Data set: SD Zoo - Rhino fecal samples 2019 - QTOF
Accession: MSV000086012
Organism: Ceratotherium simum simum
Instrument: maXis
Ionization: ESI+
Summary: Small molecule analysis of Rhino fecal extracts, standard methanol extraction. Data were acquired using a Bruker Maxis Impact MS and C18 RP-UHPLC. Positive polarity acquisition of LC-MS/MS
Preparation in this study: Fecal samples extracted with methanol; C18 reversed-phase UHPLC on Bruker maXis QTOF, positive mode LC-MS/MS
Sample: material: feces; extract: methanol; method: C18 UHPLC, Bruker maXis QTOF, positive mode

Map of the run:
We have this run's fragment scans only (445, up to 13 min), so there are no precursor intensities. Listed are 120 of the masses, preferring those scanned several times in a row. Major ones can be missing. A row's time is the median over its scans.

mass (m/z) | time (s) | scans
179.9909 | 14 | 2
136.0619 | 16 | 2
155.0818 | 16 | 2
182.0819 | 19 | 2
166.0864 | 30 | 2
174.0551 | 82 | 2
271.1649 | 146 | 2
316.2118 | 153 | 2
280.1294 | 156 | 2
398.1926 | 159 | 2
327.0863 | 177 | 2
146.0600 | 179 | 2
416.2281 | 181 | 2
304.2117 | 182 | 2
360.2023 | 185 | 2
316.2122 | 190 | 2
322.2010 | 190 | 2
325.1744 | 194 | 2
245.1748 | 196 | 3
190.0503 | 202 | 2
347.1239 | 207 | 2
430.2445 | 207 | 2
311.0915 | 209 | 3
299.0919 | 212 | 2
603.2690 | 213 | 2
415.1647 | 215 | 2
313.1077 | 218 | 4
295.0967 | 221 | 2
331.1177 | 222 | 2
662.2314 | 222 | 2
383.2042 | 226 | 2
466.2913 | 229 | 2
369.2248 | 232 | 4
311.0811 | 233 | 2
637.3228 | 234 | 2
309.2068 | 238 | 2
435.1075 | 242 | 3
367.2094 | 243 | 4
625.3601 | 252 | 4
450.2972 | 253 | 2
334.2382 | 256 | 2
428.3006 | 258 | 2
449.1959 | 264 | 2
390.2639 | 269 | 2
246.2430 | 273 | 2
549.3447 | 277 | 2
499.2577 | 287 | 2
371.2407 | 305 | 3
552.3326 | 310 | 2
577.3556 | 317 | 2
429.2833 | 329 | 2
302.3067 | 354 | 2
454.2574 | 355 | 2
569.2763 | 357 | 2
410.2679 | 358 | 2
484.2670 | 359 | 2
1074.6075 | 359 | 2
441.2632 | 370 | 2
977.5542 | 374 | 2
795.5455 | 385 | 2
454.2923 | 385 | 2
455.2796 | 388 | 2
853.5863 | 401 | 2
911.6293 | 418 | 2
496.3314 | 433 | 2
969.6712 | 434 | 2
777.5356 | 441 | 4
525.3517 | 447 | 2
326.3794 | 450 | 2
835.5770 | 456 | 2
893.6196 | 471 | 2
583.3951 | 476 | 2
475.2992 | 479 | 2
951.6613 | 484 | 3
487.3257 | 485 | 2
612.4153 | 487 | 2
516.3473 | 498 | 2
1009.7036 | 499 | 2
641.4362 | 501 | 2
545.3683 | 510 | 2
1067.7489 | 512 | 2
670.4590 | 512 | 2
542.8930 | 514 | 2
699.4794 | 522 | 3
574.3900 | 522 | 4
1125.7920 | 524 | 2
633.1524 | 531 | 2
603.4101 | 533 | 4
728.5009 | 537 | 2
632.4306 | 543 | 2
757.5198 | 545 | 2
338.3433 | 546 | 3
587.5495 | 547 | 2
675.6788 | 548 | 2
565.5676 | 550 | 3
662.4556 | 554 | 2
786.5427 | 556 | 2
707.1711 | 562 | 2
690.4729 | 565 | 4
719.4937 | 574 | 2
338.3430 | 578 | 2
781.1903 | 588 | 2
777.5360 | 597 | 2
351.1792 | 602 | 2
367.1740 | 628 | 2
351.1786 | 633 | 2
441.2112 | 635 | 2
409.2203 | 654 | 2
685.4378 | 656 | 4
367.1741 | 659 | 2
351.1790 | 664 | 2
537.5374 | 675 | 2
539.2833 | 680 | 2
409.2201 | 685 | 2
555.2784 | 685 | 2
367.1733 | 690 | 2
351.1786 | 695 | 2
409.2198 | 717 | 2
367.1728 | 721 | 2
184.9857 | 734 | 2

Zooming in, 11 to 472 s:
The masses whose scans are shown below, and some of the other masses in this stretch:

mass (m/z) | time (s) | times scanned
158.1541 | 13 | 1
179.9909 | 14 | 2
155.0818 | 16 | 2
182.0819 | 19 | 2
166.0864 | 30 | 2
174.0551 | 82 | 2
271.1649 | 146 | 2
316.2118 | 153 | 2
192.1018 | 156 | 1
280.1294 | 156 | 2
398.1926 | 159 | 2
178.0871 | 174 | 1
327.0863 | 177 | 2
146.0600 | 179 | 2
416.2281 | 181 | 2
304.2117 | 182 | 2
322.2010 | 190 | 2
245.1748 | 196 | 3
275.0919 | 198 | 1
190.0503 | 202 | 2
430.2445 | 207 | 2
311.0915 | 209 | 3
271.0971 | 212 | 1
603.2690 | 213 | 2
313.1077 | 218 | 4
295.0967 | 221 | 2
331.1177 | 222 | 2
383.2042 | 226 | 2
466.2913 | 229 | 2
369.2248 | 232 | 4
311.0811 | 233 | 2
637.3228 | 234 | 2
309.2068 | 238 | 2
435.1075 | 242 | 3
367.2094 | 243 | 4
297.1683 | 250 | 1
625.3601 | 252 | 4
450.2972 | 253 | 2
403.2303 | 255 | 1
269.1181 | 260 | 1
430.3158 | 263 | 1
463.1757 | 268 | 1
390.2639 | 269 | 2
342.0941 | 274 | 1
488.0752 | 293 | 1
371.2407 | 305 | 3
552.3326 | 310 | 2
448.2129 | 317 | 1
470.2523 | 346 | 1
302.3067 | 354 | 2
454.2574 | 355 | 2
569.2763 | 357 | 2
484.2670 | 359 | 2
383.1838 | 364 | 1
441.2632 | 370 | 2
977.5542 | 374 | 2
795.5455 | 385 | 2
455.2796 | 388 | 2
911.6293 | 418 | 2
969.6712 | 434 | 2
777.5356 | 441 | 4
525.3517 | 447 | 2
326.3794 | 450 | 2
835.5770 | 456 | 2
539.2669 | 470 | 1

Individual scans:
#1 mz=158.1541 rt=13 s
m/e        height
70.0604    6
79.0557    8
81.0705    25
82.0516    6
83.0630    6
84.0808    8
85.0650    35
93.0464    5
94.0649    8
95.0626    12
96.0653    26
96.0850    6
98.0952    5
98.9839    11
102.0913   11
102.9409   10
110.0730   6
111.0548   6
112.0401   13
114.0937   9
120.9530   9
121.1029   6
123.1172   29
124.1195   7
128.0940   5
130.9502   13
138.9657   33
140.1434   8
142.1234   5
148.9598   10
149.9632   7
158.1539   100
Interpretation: The ion is C9H20NO+.

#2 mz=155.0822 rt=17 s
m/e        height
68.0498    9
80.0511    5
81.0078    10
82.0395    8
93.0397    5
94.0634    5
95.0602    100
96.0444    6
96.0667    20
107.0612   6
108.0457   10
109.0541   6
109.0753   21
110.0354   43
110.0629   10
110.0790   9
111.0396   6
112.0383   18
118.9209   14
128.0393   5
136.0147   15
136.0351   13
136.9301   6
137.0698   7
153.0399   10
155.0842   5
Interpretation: Likely formula C7H10N2O2 ([M+H]+, ion C7H11N2O2+). (p = 0.97).
Peaks:
- 137.0698 = C7H9N2O+
- 112.0383 = C5H6NO2+
- 109.0753 = C6H9N2+
- 108.0457 = C6H6NO+
- 107.0612 = C6H7N2+
- 96.0444 = C5H6NO+
- 95.0602 = C5H7N2+
- 81.0078 = C3HN2O+
- 80.0511 = C5H6N+
- 68.0498 = C4H6N+

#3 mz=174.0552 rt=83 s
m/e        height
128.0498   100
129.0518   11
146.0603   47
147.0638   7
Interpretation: The ion is C10H8NO2+. (p = 1.00). Class: Indoles and derivatives.
Peaks:
- 146.0603 = C9H8NO+
- 128.0498 = C9H6N+

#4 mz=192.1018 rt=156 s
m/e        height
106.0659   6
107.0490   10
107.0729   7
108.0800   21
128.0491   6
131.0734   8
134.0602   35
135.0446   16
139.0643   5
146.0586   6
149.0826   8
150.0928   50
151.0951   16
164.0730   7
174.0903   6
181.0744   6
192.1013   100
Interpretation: The ion is C11H14NO2+. (p = 1.00).
Peaks:
- 192.1013 = C11H14NO2+ (precursor)
- 174.0903 = C11H12NO+
- 150.0928 = C9H12NO+
- 146.0586 = C9H8NO+
- 135.0446 = C8H7O2+
- 134.0602 = C8H8NO+
- 128.0491 = C9H6N+
- 108.0800 = C7H10N+
- 107.0490 = C7H7O+
- 106.0659 = C7H8N+

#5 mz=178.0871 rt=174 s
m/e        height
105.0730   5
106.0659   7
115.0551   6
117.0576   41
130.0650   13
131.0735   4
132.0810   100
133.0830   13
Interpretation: Likely formula C10H11NO2 ([M+H]+, ion C10H12NO2+). (p = 1.00).
Structure candidates for C10H11NO2 [M+H]+, most likely first:
- 0.44 1,2,3,4-tetrahydroquinoline-2-carboxylic acid, O=C(O)C1CCc2ccccc2N1
- 0.04 1,2,3,4-tetrahydroquinolin-2-yl formate, O=COC1CCc2ccccc2N1
- 0.52 none of these
Peaks:
- 132.0810 = C9H10N+
- 130.0650 = C9H8N+
- 115.0551 = C9H7+
- 106.0659 = C7H8N+

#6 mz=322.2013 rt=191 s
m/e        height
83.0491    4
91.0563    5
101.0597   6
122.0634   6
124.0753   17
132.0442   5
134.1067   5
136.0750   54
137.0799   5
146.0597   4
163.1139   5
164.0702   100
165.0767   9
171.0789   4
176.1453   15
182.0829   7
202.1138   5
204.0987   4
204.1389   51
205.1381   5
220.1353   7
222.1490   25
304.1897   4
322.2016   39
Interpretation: The ion is C18H28NO4+. (p = 0.99).
Peaks:
- 322.2016 = C18H28NO4+ (precursor)
- 304.1897 = C18H26NO3+
- 222.1490 = C13H20NO2+
- 220.1353 = C13H18NO2+
- 204.1389 = C13H18NO+
- 182.0829 = C9H12NO3+
- 176.1453 = C12H18N+
- 171.0789 = C12H11O+
- 164.0702 = C9H10NO2+
- 163.1139 = C11H15O+
- 146.0597 = C9H8NO+
- 136.0750 = C8H10NO+
- 132.0442 = C8H6NO+
- 124.0753 = C7H10NO+
- 101.0597 = C5H9O2+
- 91.0563 = C7H7+
- 83.0491 = C5H7O+

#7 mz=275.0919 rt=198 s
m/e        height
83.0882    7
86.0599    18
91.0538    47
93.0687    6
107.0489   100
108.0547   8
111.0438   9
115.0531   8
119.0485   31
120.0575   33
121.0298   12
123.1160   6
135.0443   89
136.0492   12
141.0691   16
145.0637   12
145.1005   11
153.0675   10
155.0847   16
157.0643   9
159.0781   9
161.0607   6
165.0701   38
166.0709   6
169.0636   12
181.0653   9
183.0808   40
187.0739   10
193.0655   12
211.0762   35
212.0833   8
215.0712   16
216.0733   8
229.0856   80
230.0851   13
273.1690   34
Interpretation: Likely formula C15H14O5 ([M+H]+, ion C15H15O5+). (p = 0.98). Class: Stilbenes.
Structure candidates for C15H14O5 [M+H]+, most likely first:
- 0.06 O=C(O)C(Cc1ccc(O)cc1)c1cc(O)cc(O)c1 (in silico)
- 0.03 3-(2,4-dihydroxyphenyl)-2-(4-hydroxyphenyl)propanoic acid, O=C(O)C(Cc1ccc(O)cc1O)c1ccc(O)cc1
- 0.03 O=C(O)C(Cc1cccc(O)c1)c1cc(O)cc(O)c1 (in silico)
- 0.88 none of these
Peaks:
- 229.0856 = C14H13O3+
- 215.0712 = C13H11O3+
- 211.0762 = C14H11O2+
- 193.0655 = C14H9O+
- 187.0739 = C12H11O2+
- 183.0808 = C13H11O+
- 181.0653 = C13H9O+
- 169.0636 = C12H9O+
- 165.0701 = C13H9+
- 161.0607 = C10H9O2+
- 157.0643 = C11H9O+
- 155.0847 = C12H11+
- 145.1005 = C11H13+
- 145.0637 = C10H9O+
- 141.0691 = C11H9+
- 135.0443 = C8H7O2+
- 121.0298 = C7H5O2+
- 119.0485 = C8H7O+
- 115.0531 = C9H7+
- 111.0438 = C6H7O2+
- 107.0489 = C7H7O+
- 93.0687 = C7H9+
- 91.0538 = C7H7+

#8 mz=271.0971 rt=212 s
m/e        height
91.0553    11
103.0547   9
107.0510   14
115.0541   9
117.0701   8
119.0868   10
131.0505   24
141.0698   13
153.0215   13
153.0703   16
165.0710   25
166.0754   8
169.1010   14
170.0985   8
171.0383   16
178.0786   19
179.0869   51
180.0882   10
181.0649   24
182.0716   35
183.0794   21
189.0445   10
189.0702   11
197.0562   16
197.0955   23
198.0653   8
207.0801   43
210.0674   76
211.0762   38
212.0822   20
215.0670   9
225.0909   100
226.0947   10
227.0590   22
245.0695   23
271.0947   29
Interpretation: Likely formula C16H14O4 ([M+H]+, ion C16H15O4+). (p = 0.88).
Peaks:
- 271.0947 = C16H15O4+ (precursor)
- 225.0909 = C15H13O2+
- 211.0762 = C14H11O2+
- 207.0801 = C15H11O+
- 197.0955 = C14H13O+
- 189.0702 = C15H9+
- 183.0794 = C13H11O+
- 181.0649 = C13H9O+
- 179.0869 = C14H11+
- 169.1010 = C13H13+
- 165.0710 = C13H9+
- 153.0703 = C12H9+
- 141.0698 = C11H9+
- 131.0505 = C9H7O+
- 119.0868 = C9H11+
- 117.0701 = C9H9+
- 115.0541 = C9H7+
- 107.0510 = C7H7O+
- 103.0547 = C8H7+
- 91.0553 = C7H7+

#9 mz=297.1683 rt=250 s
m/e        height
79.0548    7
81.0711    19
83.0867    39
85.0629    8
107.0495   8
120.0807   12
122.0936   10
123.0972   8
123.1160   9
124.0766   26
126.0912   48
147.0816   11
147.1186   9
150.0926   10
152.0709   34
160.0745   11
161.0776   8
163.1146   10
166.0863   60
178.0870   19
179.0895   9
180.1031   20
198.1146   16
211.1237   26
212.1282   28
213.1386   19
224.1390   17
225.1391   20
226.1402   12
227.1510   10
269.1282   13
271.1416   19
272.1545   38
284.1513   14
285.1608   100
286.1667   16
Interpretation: Probably not a sample metabolite as such: calcium adduct ion, CaC14H29N2S+. (p = 0.53)

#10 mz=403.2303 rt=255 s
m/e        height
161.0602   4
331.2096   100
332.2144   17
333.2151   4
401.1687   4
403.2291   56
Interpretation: Likely formula C18H36O8 ([M+Na]+, ion C18H36NaO8+). (p = 0.82).
Peaks:
- 403.2291 = C18H36NaO8+ (precursor)
- 161.0602 = C10H9O2+

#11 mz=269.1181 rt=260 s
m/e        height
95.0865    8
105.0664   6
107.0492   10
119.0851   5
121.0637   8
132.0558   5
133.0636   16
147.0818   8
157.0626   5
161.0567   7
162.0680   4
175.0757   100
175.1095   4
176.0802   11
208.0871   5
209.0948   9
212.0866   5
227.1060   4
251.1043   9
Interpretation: The ion is C17H17O3+. (p = 1.00).
Peaks:
- 251.1043 = C17H15O2+
- 227.1060 = C15H15O2+
- 209.0948 = C15H13O+
- 175.0757 = C11H11O2+
- 147.0818 = C10H11O+
- 133.0636 = C9H9O+
- 121.0637 = C8H9O+
- 119.0851 = C9H11+
- 107.0492 = C7H7O+
- 95.0865 = C7H11+

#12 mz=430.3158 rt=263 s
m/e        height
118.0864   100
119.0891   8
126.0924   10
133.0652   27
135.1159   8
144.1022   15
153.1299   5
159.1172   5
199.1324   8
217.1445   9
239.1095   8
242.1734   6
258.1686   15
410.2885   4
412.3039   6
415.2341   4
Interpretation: Formula candidates: C23H44NO6+, score 0.89. Top candidate: [M+H]+ of C23H43NO6. If C23H44NO6+: fragment formulas: 412.3039 C23H42NO5+, 258.1686 C13H24NO4+, 242.1734 C13H24NO3+, 217.1445 C11H21O4+, 199.1324 C11H19O3+, 159.1172 C12H15+, 144.1022 C7H14NO2+, 135.1159 C10H15+, 133.0652 C9H9O+, 126.0924 C7H12NO+, 118.0864 C5H12NO2+.

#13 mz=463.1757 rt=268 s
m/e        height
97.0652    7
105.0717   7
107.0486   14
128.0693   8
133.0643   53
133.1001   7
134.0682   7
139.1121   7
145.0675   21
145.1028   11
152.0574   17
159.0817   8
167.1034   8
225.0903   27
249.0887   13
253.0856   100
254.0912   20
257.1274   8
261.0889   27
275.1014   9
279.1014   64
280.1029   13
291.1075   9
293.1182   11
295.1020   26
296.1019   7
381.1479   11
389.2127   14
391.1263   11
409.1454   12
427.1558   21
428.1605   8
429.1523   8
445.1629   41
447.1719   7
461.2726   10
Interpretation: The ion is C27H27O7+. (p = 0.95).
Peaks:
- 445.1629 = C27H25O6+
- 427.1558 = C27H23O5+
- 409.1454 = C27H21O4+
- 381.1479 = C26H21O3+
- 293.1182 = C19H17O3+
- 279.1014 = C18H15O3+
- 261.0889 = C18H13O2+
- 253.0856 = C16H13O3+
- 249.0887 = C17H13O2+
- 225.0903 = C15H13O2+
- 159.0817 = C11H11O+
- 145.1028 = C11H13+
- 139.1121 = C9H15O+
- 133.1001 = C10H13+
- 133.0643 = C9H9O+
- 107.0486 = C7H7O+
- 105.0717 = C8H9+
- 97.0652 = C6H9O+

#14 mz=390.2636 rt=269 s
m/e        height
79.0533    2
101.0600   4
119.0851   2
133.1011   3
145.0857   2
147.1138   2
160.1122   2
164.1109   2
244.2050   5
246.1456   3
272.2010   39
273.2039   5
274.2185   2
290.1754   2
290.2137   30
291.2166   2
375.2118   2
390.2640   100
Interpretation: Likely formula C23H35NO4 ([M+H]+, ion C23H36NO4+). (p = 0.78).
Peaks:
- 390.2640 = C23H36NO4+ (precursor)
- 290.2137 = C18H28NO2+
- 290.1754 = C17H24NO3+
- 274.2185 = C18H28NO+
- 272.2010 = C18H26NO+
- 244.2050 = C17H26N+
- 160.1122 = C11H14N+
- 145.0857 = C7H13O3+
- 133.1011 = C10H13+
- 119.0851 = C9H11+
- 101.0600 = C5H9O2+
- 79.0533 = C6H7+

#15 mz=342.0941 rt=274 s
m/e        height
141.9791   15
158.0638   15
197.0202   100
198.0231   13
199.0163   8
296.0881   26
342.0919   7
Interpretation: Likely formula C14H19N3O3S2 ([M+H]+, ion C14H20N3O3S2+). (p = 0.95). Class: Carboxylic acids and derivatives.
Structure candidates for C14H19N3O3S2 [M+H]+, most likely first:
- 0.11 CCc1nc(C2=NC(C(=O)NC(C(=O)O)C(C)C)CS2)cs1 (in silico)
- 0.89 none of these
Peaks:
- 342.0919 = C14H20N3O3S2+ (precursor)
- 296.0881 = C13H18N3OS2+
- 199.0163 = C7H7N2O3S+
- 197.0202 = C8H9N2S2+
- 158.0638 = C7H12NOS+
- 141.9791 = C5H4NS2+

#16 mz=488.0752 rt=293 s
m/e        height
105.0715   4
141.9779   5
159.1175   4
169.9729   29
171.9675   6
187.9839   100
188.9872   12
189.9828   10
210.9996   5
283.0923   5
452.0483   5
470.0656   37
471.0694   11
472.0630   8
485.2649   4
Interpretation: Tentative composition C22H22N3O4S3+. (p = 0.57).
Peaks:
- 470.0656 = C22H20N3O3S3+
- 210.9996 = C8H7N2OS2+
- 187.9839 = C6H6NO2S2+
- 169.9729 = C6H4NOS2+
- 159.1175 = C12H15+
- 141.9779 = C5H4NS2+
- 105.0715 = C8H9+

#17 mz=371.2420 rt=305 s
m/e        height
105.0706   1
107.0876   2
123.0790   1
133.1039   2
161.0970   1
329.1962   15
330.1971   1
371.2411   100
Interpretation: Tentative composition C18H36NaO6+. This scan alone may not settle the call. (p = 0.87).
Peaks:
- 371.2411 = C18H36NaO6+ (precursor)
- 329.1962 = C15H30NaO6+
- 161.0970 = C11H13O+
- 107.0876 = C8H11+
- 105.0706 = C8H9+

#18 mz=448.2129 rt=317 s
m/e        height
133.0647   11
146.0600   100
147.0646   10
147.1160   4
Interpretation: Formula candidates: C19H34N3O7S+, score 0.19.

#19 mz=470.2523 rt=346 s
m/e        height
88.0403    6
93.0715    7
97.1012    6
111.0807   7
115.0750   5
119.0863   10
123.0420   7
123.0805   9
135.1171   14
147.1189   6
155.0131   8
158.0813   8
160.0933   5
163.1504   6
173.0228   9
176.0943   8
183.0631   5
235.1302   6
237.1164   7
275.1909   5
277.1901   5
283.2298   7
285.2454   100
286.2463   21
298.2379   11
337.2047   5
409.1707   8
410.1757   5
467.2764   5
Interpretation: A weak lead: LPS 14:0, C20H40NO9P, [M+H]+. (p = 0.64).
Peaks:
- 337.2047 = C19H29O5+
- 298.2379 = C17H32NO3+
- 285.2454 = C17H33O3+
- 283.2298 = C17H31O3+
- 163.1504 = C12H19+
- 158.0813 = C7H12NO3+
- 147.1189 = C11H15+
- 135.1171 = C10H15+
- 123.0805 = C8H11O+
- 119.0863 = C9H11+
- 115.0750 = C6H11O2+
- 111.0807 = C7H11O+
- 97.1012 = C7H13+
- 93.0715 = C7H9+
- 88.0403 = C3H6NO2+

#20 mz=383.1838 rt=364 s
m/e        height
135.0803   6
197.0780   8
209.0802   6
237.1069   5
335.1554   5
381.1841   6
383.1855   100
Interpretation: Tentative composition C21H28NaO5+. This scan alone may not settle the call. (p = 0.84).
Structure candidates for C21H28O5 [M+Na]+, most likely first:
- 0.25 prednisolone, CC12C=CC(=O)C=C1CCC1C2C(O)CC2(C)C1CCC2(O)C(=O)CO
- 0.75 none of these
Peaks:
- 383.1855 = C21H28NaO5+ (precursor)
- 197.0780 = C8H14NaO4+
- 135.0803 = C9H11O+

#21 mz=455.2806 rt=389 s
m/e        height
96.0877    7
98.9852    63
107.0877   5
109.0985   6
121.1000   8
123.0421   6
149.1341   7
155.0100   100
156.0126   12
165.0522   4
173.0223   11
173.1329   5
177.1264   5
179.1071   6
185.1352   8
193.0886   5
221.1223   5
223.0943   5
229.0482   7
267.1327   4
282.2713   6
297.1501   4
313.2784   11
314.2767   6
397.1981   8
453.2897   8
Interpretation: Likely formula C21H43O8P ([M+H]+, ion C21H44O8P+). (p = 0.92).
Peaks:
- 397.1981 = C17H34O8P+
- 297.1501 = C12H26O6P+
- 193.0886 = C11H13O3+
- 179.1071 = C11H15O2+
- 177.1264 = C12H17O+
- 173.1329 = C13H17+
- 155.0100 = C3H8O5P+
- 149.1341 = C11H17+
- 121.1000 = C9H13+
- 98.9852 = H4O4P+

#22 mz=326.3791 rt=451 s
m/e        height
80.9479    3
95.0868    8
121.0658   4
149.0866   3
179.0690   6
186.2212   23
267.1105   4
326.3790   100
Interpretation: Tentatively Didecyl-dimethylammonium, CCCCCCCCCC[N+](C)(C)CCCCCCCCCC or a related isomer (C22H48N, [M]+).

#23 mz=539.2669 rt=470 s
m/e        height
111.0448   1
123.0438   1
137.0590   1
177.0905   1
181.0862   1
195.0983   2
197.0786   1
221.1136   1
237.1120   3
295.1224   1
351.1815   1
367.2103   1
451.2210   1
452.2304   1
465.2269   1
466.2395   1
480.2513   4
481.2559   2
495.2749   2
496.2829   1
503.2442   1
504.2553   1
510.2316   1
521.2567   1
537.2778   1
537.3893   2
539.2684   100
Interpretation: Mass differences fit H2O to 521.2567, 2 H2O to 503.2442, CO2 to 495.2749. Formula candidates: C30H40N2O5P+, score 0.11.

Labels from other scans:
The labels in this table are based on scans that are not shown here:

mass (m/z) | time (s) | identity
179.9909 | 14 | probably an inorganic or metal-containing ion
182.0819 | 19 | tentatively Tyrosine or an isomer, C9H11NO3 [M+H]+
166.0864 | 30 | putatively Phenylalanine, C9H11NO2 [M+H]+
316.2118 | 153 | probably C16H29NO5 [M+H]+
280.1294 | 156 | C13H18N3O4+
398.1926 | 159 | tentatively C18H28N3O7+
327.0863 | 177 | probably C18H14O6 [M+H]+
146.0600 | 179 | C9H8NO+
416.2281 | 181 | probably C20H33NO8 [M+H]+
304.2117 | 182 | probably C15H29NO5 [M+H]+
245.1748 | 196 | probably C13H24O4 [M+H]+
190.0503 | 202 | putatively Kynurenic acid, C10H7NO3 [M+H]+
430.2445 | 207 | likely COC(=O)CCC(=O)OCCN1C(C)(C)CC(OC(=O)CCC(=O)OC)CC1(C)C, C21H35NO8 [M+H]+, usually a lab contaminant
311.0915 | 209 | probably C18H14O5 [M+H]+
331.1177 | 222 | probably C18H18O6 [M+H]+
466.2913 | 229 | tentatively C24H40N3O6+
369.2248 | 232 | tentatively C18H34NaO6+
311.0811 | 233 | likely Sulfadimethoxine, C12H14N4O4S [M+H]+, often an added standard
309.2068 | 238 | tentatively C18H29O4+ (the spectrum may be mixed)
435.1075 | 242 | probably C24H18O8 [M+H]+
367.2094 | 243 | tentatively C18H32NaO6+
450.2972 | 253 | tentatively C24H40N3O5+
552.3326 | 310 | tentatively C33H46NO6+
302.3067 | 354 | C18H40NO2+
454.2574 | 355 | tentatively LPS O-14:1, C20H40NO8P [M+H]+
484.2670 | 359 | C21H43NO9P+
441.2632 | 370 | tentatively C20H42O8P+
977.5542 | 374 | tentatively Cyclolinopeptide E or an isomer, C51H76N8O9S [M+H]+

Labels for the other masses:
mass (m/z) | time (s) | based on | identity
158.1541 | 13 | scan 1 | probably C9H20NO+
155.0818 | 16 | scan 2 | probably C7H10N2O2 [M+H]+
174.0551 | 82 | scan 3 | C10H8NO2+
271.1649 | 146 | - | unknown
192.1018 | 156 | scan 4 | C11H14NO2+
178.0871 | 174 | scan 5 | probably C10H11NO2 [M+H]+
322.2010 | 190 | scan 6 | C18H28NO4+
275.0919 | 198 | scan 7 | probably C15H14O5 [M+H]+
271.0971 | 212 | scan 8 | probably C16H14O4 [M+H]+
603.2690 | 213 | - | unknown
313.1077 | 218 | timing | probably [M+H-H2O]+ of the molecule that gives 331.1177 (C18H18O6)
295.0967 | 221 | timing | probably [M+H-2H2O]+ of the molecule that gives 331.1177 (C18H18O6)
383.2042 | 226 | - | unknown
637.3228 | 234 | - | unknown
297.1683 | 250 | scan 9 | probably a calcium adduct ion
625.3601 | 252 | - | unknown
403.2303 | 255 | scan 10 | probably C18H36O8 [M+Na]+
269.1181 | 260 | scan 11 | C17H17O3+
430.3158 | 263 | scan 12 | unknown
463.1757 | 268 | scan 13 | C27H27O7+
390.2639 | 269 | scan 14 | probably C23H35NO4 [M+H]+
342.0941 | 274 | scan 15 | probably C14H19N3O3S2 [M+H]+
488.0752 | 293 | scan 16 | tentatively C22H22N3O4S3+
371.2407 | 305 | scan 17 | tentatively C18H36NaO6+
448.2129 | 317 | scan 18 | unknown
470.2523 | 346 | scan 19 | tentatively LPS 14:0, C20H40NO9P [M+H]+
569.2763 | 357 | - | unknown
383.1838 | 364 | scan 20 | tentatively C21H28NaO5+
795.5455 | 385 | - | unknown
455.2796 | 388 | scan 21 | probably C21H43O8P [M+H]+
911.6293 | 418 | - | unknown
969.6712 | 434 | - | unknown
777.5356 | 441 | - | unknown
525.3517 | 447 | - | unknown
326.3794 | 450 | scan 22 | tentatively Didecyl-dimethylammonium or an isomer, C22H48N [M]+, usually a lab contaminant
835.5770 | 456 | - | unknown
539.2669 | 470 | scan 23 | unknown

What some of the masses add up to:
- At 222 s, 3 masses probably come from one molecule, C18H18O6: 331.1177 [M+H]+, 313.1077 [M+H-H2O]+ and 295.0967 [M+H-2H2O]+.